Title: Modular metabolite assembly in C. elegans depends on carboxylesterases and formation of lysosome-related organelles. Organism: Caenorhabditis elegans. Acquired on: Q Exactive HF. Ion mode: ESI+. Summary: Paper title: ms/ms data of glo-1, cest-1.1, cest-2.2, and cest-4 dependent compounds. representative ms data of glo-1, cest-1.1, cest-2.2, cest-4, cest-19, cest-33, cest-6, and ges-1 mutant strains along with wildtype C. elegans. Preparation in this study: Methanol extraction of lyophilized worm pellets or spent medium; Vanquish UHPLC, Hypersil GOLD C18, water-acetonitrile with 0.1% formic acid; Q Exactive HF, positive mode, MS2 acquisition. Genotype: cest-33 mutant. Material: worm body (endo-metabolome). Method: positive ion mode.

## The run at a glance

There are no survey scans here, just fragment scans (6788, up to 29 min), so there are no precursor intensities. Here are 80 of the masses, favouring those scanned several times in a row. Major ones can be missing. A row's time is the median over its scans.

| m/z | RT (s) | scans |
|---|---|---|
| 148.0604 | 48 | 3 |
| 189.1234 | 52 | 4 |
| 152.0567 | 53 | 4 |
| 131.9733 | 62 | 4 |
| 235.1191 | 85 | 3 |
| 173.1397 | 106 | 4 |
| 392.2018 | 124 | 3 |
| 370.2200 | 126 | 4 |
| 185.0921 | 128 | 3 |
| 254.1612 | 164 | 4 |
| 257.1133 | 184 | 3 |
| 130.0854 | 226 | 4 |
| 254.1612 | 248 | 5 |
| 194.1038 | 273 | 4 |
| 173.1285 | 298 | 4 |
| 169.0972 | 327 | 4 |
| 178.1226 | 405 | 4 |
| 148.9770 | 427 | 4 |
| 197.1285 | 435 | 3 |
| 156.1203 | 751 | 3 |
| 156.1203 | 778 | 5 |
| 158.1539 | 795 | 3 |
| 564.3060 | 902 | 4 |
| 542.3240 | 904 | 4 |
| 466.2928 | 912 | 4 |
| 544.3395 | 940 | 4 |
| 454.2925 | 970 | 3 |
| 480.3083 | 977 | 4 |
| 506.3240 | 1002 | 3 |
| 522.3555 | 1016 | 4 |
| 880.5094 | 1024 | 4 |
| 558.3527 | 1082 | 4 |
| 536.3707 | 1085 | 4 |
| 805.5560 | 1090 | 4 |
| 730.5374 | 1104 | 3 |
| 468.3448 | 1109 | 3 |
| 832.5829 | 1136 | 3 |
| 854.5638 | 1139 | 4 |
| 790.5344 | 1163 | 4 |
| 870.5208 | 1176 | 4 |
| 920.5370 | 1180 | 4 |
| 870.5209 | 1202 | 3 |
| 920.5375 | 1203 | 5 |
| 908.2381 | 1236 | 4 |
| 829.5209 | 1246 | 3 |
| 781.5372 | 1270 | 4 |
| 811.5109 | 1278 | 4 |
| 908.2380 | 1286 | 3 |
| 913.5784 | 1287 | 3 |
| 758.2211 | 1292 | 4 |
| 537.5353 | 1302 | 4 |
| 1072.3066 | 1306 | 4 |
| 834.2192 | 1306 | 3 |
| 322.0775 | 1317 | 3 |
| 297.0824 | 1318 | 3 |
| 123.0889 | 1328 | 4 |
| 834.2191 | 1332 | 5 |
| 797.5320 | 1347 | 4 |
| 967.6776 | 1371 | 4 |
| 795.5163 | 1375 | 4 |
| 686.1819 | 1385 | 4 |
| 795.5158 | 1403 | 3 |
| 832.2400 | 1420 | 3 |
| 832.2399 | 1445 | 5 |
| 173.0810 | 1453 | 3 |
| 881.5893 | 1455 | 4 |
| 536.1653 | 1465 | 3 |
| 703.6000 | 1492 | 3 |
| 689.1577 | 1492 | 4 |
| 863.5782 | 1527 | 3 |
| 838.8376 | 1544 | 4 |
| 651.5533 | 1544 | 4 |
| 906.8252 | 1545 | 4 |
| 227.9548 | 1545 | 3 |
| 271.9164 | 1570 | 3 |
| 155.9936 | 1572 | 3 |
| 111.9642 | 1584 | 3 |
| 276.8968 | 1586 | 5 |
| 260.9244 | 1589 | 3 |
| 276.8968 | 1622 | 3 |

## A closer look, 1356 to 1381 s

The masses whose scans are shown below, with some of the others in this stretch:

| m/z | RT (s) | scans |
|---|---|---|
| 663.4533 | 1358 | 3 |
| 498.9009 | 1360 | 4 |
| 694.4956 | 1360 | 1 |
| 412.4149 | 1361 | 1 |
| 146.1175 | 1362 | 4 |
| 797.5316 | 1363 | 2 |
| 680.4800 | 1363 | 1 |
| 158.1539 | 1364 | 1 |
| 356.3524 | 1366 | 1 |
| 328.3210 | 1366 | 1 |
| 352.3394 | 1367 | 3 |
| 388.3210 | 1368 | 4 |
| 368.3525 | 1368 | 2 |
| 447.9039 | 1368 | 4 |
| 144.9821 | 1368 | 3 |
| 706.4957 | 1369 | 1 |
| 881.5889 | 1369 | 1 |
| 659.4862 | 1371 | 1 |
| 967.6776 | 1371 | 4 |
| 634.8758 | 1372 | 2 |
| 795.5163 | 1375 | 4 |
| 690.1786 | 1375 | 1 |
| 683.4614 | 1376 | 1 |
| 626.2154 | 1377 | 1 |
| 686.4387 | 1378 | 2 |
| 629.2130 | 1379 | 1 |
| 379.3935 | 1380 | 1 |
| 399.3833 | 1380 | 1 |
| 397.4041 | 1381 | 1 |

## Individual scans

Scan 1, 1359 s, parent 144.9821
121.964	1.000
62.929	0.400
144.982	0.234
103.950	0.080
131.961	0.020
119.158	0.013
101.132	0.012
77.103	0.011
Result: Reads as inorganic or metal-containing ion. (p = 0.80)

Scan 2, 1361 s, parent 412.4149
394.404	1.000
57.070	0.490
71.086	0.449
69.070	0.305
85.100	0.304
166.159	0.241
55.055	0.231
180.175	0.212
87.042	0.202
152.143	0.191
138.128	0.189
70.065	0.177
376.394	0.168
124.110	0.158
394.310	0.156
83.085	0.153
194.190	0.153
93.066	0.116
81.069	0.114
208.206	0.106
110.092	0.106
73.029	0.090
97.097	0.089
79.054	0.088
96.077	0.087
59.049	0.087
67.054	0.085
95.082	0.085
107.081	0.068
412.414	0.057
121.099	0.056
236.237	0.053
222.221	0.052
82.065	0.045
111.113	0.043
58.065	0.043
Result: Best ion formula, uncertain: C26H54NO2+. A better scan would help confirm this.

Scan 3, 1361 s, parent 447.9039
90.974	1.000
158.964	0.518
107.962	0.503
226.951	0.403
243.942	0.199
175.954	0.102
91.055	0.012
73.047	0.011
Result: Reads as inorganic or metal-containing ion. (p = 0.80)

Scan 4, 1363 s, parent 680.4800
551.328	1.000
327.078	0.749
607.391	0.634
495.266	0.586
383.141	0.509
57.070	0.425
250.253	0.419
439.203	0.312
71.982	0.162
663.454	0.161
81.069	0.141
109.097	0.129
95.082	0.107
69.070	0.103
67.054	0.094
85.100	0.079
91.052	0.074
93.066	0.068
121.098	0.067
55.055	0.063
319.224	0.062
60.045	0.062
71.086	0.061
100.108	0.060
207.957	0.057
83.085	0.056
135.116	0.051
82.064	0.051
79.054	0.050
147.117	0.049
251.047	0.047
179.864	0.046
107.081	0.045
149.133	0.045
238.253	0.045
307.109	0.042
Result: Best ion formula, uncertain: C42H67NO4P+. Another ion of the same compound would help confirm this.

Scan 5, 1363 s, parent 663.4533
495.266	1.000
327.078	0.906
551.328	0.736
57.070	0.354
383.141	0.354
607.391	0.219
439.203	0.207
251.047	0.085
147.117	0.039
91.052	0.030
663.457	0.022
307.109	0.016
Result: Best ion formula, uncertain: C42H64O4P+. This spectrum alone may not be enough to confirm it.

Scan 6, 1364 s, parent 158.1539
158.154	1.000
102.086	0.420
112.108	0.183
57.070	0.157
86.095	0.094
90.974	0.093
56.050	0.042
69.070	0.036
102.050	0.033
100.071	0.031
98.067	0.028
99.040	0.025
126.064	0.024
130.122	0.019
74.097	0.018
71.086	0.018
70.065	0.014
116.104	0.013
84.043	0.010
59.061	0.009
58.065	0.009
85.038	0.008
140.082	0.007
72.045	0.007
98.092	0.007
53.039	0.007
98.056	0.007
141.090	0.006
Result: Best ion formula, uncertain: C9H20NO+. This spectrum alone may not be enough to confirm it.

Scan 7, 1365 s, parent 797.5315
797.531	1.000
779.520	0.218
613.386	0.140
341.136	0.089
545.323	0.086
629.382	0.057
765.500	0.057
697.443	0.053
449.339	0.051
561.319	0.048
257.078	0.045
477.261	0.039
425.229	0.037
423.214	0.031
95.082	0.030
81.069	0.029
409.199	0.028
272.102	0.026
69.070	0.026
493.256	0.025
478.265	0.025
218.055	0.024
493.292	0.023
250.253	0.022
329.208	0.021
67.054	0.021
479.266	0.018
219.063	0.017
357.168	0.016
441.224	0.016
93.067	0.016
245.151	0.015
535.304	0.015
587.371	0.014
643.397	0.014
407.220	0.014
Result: Mass differences fit CH4O to 765.500. Low-mass fragments fit 81.069 C6H9+.

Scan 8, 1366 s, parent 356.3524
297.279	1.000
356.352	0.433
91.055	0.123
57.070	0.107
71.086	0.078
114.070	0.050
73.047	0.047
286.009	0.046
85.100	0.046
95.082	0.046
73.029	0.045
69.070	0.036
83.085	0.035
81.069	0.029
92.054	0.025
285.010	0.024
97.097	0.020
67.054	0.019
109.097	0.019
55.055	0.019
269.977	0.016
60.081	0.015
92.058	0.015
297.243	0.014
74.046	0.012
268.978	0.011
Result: Best ion formula, uncertain: C22H46NO2+. This spectrum alone may not be enough to confirm it.

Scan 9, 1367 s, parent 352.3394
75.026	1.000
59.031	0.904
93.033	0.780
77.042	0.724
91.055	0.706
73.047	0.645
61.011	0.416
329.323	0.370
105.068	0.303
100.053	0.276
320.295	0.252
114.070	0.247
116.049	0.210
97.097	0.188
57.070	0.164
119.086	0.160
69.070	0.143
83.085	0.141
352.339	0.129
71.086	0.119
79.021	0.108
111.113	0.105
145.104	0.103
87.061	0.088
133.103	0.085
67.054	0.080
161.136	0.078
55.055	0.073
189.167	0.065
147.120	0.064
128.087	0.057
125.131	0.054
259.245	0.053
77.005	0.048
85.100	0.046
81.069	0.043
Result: Low-mass fragments fit 93.033 C6H5O+, 83.085 C6H11+.

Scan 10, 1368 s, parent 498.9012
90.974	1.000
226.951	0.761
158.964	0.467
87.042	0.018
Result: Reads as salt cluster ion. (p = 0.96)

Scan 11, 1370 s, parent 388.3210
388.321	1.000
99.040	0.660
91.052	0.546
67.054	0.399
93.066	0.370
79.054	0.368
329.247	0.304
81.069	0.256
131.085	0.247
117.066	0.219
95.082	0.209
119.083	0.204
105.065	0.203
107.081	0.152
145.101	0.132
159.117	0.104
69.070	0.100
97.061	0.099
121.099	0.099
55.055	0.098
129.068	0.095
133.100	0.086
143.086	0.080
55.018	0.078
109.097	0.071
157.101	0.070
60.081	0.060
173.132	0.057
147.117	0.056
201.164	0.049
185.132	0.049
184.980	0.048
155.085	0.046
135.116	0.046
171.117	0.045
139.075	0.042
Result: Low-mass fragments fit 135.116 C10H15+, 133.100 C10H13+, 131.085 C10H11+, 107.081 C3H11N2O2+, 105.065 C3H9N2O2+, 81.069 C6H9+.

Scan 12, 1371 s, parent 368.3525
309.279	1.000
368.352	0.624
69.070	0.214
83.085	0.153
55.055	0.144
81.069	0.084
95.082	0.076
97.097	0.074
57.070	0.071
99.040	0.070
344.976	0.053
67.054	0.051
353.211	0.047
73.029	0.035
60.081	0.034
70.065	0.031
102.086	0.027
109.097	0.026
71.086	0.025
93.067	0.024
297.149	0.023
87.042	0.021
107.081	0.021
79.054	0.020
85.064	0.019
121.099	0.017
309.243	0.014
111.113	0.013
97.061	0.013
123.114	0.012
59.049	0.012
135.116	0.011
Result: Low-mass fragments fit 83.085 C6H11+, 81.069 C6H9+.

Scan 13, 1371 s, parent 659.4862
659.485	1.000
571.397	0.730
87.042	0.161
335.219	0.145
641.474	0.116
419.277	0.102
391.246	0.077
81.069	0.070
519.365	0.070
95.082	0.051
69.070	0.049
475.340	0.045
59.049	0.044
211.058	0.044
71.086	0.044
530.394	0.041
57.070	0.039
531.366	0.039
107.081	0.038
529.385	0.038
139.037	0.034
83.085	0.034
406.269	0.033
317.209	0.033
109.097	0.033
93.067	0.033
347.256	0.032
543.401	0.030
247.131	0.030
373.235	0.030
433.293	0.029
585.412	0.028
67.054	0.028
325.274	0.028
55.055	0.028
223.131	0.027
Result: Low-mass fragments fit 107.081 C3H11N2O2+, 81.069 C6H9+.

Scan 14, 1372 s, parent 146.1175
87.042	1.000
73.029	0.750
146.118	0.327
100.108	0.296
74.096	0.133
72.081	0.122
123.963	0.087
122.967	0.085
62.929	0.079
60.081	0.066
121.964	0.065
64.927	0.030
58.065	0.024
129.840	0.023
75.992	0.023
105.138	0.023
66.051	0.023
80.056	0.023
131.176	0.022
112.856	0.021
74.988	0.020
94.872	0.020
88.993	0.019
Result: The ion is C7H16NO2+.

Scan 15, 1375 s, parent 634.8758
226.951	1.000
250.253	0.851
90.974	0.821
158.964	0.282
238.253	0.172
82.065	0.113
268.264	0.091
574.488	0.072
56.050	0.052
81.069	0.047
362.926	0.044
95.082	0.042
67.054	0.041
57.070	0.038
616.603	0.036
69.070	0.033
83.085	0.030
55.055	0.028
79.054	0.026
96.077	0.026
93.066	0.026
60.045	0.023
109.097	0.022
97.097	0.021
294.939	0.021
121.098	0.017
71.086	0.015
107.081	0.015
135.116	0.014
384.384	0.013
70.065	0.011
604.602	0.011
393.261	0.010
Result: Reads as salt cluster ion. A better scan would help confirm this. (p = 0.78)

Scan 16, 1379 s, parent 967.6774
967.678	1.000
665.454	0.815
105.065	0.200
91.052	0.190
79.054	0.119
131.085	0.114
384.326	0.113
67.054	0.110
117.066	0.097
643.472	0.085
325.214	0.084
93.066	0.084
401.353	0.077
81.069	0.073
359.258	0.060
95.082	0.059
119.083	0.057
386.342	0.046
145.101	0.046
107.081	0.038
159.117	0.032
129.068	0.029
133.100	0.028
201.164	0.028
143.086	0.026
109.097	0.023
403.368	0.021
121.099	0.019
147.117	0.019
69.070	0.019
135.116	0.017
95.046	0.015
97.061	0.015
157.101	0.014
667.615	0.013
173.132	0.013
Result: Low-mass fragments fit 131.085 C10H11+, 105.065 C3H9N2O2+, 81.069 C6H9+.

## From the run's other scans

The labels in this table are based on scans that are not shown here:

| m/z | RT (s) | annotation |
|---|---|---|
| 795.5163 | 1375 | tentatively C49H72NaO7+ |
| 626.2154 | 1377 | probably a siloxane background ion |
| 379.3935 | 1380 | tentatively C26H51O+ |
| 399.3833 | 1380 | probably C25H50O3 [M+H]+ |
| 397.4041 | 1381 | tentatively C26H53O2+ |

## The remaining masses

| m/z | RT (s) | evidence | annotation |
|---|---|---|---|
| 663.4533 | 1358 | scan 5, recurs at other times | tentatively C42H64O4P+ (perhaps background, or a peak's tail) |
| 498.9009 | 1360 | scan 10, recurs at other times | probably a salt cluster ion (perhaps background, or a peak's tail) |
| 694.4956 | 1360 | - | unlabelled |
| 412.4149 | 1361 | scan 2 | tentatively C26H54NO2+ |
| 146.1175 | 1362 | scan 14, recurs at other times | probably C7H16NO2+ (perhaps background, or a peak's tail) |
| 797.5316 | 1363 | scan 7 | unlabelled |
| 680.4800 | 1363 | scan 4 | tentatively C42H67NO4P+ |
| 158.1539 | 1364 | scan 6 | tentatively C9H20NO+ |
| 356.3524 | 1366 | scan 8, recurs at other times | tentatively C22H46NO2+ (perhaps background, or a peak's tail) |
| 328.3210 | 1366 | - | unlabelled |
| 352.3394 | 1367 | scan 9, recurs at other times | unlabelled (perhaps background, or a peak's tail) |
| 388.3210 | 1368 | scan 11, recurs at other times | unlabelled (perhaps background, or a peak's tail) |
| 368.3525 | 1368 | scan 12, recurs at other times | unlabelled (perhaps background, or a peak's tail) |
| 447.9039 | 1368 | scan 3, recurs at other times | probably an inorganic or metal-containing ion (perhaps background, or a peak's tail) |
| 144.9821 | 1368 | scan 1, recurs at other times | probably an inorganic or metal-containing ion (perhaps background, or a peak's tail) |
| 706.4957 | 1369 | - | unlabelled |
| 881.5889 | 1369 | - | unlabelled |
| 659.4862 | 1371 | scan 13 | unlabelled |
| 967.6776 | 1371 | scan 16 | unlabelled |
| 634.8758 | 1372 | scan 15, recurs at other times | probably a salt cluster ion (perhaps background, or a peak's tail) |
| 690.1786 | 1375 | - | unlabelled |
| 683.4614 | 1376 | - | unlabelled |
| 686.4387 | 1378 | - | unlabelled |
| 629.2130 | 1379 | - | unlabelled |